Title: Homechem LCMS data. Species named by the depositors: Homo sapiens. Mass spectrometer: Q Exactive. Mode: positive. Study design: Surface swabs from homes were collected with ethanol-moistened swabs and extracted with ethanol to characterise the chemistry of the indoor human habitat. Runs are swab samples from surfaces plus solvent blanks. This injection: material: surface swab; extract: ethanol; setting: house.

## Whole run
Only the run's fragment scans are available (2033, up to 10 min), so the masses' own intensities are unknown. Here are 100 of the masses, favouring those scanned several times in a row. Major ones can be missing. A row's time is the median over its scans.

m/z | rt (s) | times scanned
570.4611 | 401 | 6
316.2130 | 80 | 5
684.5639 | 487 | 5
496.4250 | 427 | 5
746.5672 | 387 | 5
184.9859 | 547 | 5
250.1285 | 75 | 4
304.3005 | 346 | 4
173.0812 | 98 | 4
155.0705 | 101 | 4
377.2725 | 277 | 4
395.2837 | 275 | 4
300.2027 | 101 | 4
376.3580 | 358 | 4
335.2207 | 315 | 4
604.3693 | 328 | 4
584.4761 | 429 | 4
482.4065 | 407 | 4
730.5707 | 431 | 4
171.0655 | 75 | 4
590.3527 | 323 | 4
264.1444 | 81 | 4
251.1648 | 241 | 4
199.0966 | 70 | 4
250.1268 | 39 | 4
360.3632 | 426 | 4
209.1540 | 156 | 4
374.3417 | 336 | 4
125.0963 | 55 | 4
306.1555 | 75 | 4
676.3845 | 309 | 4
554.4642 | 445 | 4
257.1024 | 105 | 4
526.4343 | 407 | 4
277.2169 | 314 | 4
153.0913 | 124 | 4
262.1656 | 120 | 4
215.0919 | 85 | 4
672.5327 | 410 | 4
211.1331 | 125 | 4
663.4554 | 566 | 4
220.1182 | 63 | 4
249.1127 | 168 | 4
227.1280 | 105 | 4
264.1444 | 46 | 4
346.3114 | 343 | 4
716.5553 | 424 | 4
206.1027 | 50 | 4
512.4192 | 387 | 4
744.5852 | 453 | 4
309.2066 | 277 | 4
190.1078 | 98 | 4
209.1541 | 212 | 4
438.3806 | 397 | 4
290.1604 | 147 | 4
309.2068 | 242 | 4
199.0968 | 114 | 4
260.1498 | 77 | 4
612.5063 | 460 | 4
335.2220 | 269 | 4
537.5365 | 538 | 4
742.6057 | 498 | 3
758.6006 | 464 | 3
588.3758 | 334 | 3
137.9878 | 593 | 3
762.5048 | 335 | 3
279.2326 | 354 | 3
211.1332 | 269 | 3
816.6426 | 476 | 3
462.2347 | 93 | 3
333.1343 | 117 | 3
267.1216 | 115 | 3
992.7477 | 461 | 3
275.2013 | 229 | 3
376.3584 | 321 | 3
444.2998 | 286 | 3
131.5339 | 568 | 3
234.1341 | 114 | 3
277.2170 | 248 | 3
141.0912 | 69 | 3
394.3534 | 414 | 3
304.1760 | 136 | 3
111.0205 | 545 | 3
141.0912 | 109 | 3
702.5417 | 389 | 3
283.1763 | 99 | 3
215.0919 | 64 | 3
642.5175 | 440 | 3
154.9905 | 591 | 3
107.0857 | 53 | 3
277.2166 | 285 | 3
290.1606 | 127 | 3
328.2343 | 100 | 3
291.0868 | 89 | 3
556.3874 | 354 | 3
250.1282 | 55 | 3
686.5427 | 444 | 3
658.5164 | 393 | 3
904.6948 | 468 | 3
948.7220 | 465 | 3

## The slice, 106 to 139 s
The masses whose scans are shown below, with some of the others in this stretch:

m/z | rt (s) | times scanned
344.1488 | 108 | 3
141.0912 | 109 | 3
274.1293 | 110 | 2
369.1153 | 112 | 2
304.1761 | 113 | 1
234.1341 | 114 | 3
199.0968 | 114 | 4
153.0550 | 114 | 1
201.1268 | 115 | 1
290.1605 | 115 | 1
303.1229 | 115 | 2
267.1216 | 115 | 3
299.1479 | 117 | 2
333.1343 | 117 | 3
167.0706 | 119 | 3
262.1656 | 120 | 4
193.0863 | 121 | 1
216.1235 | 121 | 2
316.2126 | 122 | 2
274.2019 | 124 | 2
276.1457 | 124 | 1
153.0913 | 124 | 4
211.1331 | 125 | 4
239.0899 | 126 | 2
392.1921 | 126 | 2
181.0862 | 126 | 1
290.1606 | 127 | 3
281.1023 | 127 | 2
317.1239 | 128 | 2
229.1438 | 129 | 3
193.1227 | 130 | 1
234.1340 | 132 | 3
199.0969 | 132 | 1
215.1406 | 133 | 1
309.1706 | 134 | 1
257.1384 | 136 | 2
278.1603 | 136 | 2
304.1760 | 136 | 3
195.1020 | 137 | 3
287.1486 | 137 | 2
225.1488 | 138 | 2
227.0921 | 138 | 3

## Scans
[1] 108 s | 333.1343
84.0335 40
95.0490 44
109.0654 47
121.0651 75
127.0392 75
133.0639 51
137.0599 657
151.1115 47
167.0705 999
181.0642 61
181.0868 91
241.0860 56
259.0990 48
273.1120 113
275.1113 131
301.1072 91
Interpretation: Ion formula C18H21O6+; adduct and structure open.

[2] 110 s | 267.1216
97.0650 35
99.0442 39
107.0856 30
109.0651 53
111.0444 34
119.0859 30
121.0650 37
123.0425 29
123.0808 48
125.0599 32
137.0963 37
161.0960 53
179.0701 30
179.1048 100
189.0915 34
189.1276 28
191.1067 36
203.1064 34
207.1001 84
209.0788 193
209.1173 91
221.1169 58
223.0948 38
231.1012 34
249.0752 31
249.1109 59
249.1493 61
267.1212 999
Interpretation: Best ion formula, uncertain: C12H20NaO5+. A better scan would help confirm this.

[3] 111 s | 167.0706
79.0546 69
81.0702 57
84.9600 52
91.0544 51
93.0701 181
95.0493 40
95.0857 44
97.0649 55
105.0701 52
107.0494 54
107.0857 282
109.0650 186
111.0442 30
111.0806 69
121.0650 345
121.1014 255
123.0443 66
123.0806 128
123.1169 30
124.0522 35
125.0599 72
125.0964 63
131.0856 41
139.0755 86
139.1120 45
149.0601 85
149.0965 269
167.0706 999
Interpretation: Ion C9H11O3+, likely [M+H]+ of C9H10O3; structure open.

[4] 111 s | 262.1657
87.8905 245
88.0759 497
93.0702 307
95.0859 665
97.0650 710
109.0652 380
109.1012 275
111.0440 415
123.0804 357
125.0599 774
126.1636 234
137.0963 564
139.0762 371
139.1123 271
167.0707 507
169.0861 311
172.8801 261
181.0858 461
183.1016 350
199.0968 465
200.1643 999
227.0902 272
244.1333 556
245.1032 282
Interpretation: Best ion formula, uncertain: C12H24NO5+.

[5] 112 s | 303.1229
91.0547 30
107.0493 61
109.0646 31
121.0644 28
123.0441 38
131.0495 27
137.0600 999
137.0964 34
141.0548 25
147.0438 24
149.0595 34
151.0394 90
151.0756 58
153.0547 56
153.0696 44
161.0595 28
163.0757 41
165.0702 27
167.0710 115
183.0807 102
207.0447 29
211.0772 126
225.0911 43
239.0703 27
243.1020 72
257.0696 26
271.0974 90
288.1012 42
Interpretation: Ion formula C17H19O5+; adduct and structure open.
Possible structures for C17H18O5 [M+H]+ (probability): COc1cc(C2Oc3cc(OC)c(O)cc3C2C)ccc1O (0.09); Griffithane D, COC1=CC(=O)C(CCCc2ccc(O)c(OC)c2)=CC1=O (0.08); COC1=CC(=O)C(C(C)Cc2ccc(OC)c(O)c2)=CC1=O (0.05); other (0.78)

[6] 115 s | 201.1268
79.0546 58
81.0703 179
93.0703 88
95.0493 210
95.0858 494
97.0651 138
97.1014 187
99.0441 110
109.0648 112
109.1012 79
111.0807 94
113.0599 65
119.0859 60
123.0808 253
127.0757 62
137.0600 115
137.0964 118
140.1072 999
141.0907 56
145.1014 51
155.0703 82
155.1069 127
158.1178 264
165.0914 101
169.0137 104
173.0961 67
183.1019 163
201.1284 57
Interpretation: Best ion formula, uncertain: C14H17O+. This spectrum alone may not be enough to confirm it. Some main peaks are unassigned, so the spectrum may be mixed.

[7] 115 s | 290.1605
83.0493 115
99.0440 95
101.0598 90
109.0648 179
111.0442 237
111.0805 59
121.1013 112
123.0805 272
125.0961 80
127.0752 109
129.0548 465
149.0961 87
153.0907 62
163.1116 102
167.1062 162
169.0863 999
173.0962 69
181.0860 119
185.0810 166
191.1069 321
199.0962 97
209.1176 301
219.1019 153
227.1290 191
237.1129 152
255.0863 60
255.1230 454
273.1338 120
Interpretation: Ion formula C13H24NO6+; adduct and structure open.

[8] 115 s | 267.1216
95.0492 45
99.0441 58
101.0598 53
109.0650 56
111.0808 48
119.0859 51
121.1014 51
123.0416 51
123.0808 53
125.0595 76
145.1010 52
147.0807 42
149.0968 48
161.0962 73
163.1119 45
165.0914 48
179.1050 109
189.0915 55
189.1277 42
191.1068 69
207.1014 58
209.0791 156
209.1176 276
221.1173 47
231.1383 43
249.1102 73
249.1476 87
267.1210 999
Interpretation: Ion C12H20NaO5+, likely [M+Na]+ of C12H20O5; structure open.

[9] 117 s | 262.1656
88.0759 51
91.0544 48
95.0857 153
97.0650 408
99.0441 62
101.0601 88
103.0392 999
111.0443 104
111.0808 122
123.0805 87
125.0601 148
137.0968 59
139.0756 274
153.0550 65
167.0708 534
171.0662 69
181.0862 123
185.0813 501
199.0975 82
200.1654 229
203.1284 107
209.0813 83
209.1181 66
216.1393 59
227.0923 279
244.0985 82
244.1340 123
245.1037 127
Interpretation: Appears at about the same time as scan 8, and the two masses fit one molecule, C12H20O5, as [M+Na]+ there and [M+NH4]+ here. The ion is then C12H24NO5+.

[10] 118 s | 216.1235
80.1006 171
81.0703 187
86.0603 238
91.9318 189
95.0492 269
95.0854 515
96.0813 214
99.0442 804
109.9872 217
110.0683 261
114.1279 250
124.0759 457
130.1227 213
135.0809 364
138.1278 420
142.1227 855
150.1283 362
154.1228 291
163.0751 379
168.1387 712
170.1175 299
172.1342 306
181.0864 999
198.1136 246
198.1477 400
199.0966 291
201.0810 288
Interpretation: Ion formula C10H18NO4+; adduct and structure open. A better scan would help confirm this.

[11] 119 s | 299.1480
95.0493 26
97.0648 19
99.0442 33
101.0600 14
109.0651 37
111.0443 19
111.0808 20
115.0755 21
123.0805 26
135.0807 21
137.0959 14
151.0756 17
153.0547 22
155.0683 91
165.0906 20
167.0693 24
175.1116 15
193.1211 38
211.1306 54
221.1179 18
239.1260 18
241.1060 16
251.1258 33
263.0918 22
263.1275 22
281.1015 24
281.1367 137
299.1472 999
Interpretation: Best ion formula, uncertain: C13H24NaO6+. A better scan would help confirm this.

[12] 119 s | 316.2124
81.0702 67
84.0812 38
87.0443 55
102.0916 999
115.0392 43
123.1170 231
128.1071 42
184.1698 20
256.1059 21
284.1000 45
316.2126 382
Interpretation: Ion C16H30NO5+, likely [M+H]+ of C16H29NO5; structure open. Likely class: Fatty Acyls.
Possible structures for C16H29NO5 [M+H]+ (probability): COC(=O)CCC(=O)OCCN1C(C)(C)CC(O)CC1(C)C (0.11); CC1(C)CC(OC(=O)CCCC(=O)O)CC(C)(C)N1CCO (in silico) (0.03); COC(=O)CCC(=O)OC1CC(C)(C)N(CCO)C(C)(C)C1 (in silico) (0.03); other (0.83)

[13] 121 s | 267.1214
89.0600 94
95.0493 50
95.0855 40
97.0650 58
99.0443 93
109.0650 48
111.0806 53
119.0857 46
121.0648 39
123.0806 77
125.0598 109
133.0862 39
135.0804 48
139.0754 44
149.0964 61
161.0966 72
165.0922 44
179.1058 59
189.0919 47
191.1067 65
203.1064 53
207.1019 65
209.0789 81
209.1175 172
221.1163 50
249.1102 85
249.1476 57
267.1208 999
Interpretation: Ion C12H20NaO5+, likely [M+Na]+ of C12H20O5; structure open.

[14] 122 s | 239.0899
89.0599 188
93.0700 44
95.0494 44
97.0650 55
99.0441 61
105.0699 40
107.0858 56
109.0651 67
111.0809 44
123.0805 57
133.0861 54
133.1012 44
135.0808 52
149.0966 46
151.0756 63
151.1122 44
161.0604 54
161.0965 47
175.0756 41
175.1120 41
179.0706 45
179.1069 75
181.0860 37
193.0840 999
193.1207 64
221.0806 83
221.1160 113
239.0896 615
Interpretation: Ion C10H16NaO5+, likely [M+Na]+ of C10H16O5; structure open.

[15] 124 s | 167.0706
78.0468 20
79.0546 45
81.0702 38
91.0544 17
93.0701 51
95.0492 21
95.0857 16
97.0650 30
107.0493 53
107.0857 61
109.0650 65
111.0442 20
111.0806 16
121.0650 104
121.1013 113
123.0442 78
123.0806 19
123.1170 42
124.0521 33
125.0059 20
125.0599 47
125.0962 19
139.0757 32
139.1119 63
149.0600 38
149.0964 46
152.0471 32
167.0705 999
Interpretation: Ion C9H11O3+, likely [M+H]+ of C9H10O3; structure open.

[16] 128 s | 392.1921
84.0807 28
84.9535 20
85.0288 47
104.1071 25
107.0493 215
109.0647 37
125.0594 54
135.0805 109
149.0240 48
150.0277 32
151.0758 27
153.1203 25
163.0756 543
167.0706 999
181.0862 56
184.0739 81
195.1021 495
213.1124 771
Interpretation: [M+NH4]+ of C17H26O9; a weak lead is Dihydrosyringin, COc1cc(CCCO)cc(OC)c1OC1OC(CO)C(O)C(O)C1O or something close to it. Likely class: Organooxygen compounds.

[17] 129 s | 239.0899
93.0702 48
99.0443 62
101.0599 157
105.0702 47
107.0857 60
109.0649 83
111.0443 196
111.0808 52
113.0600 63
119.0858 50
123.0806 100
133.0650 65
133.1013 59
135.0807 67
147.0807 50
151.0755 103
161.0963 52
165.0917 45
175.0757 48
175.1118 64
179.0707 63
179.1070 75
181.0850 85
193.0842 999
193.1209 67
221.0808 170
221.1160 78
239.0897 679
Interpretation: Ion C10H16NaO5+, likely [M+Na]+ of C10H16O5; structure open.

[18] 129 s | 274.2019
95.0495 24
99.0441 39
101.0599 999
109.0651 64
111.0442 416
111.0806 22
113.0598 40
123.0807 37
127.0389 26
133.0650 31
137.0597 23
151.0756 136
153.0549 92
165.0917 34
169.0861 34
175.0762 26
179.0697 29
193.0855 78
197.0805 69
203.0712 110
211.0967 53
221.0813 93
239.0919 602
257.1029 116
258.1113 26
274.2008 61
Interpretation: Best ion formula, uncertain: C14H28NO4+.

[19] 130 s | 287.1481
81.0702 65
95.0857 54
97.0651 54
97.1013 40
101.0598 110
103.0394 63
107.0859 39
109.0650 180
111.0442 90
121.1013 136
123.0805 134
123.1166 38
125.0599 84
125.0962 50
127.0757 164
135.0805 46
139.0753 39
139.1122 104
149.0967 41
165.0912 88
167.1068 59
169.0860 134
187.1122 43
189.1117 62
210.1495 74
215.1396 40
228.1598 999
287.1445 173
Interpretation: Low-mass fragments fit 139.1122 C9H15O+, 127.0757 C7H11O2+, 111.0442 C6H7O2+, 109.0650 C7H9O+, 101.0598 C5H9O2+.

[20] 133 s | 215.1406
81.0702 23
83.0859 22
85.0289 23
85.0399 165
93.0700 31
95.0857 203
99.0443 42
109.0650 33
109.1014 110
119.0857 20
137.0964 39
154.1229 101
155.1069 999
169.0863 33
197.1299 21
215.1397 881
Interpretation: Best ion formula, uncertain: C10H19N2O3+.

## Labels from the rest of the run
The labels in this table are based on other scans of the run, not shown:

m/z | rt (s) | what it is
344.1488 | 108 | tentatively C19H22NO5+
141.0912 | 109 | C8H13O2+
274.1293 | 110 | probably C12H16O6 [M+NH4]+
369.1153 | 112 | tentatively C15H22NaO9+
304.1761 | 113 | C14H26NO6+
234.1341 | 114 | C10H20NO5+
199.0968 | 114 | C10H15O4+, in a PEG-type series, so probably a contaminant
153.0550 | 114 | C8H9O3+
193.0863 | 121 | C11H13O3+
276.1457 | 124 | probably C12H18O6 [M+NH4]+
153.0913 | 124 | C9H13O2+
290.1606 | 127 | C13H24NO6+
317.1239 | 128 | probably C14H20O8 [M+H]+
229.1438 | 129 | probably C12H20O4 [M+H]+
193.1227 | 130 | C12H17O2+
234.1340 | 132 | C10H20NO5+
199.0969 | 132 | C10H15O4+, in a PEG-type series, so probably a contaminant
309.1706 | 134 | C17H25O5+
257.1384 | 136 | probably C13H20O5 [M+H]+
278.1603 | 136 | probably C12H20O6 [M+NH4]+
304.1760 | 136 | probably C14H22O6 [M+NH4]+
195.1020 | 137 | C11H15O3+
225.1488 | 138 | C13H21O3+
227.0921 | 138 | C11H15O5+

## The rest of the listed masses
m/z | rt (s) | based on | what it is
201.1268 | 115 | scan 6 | tentatively C14H17O+ (the spectrum may be mixed)
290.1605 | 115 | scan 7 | C13H24NO6+
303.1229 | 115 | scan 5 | C17H19O5+
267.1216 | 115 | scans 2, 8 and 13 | probably C12H20O5 [M+Na]+
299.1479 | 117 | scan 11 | tentatively C13H24NaO6+
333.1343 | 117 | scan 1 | C18H21O6+
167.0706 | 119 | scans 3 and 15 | probably C9H10O3 [M+H]+
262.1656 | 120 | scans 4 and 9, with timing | probably [M+NH4]+ of the molecule that gives 267.1216 (C12H20O5)
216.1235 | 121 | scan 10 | probably C10H18NO4+
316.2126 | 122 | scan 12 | probably C16H29NO5 [M+H]+
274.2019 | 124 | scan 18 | tentatively C14H28NO4+
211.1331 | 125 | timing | probably [M+H-H2O]+ of the molecule that gives 229.1438 (C12H20O4)
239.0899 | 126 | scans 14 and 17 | probably C10H16O5 [M+Na]+
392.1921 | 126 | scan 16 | tentatively Dihydrosyringin or an isomer, C17H26O9 [M+NH4]+
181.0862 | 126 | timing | probably [M+H-2H2O]+ of the molecule that gives 239.0899 (C10H16O5)
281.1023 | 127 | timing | probably [M+H-2H2O]+ of the molecule that gives 317.1239 (C14H20O8)
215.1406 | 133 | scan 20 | tentatively C10H19N2O3+
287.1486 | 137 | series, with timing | probably [M+H]+ of the molecule that gives 304.1760 (C14H22O6)

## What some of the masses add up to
- At 115 s, 2 masses probably come from one molecule, C12H20O5: 267.1216 [M+Na]+ and 262.1656 [M+NH4]+.
- At 126 s, 2 masses probably come from one molecule, C10H16O5: 239.0899 [M+Na]+ and 181.0862 [M+H-2H2O]+.
- At 128 s, 2 masses probably come from one molecule, C14H20O8: 317.1239 [M+H]+ and 281.1023 [M+H-2H2O]+.
- At 129 s, 2 masses probably come from one molecule, C12H20O4: 229.1438 [M+H]+ and 211.1331 [M+H-H2O]+.
- At 136 s, 2 masses probably come from one molecule, C14H22O6: 304.1760 [M+NH4]+ and 287.1486 [M+H]+.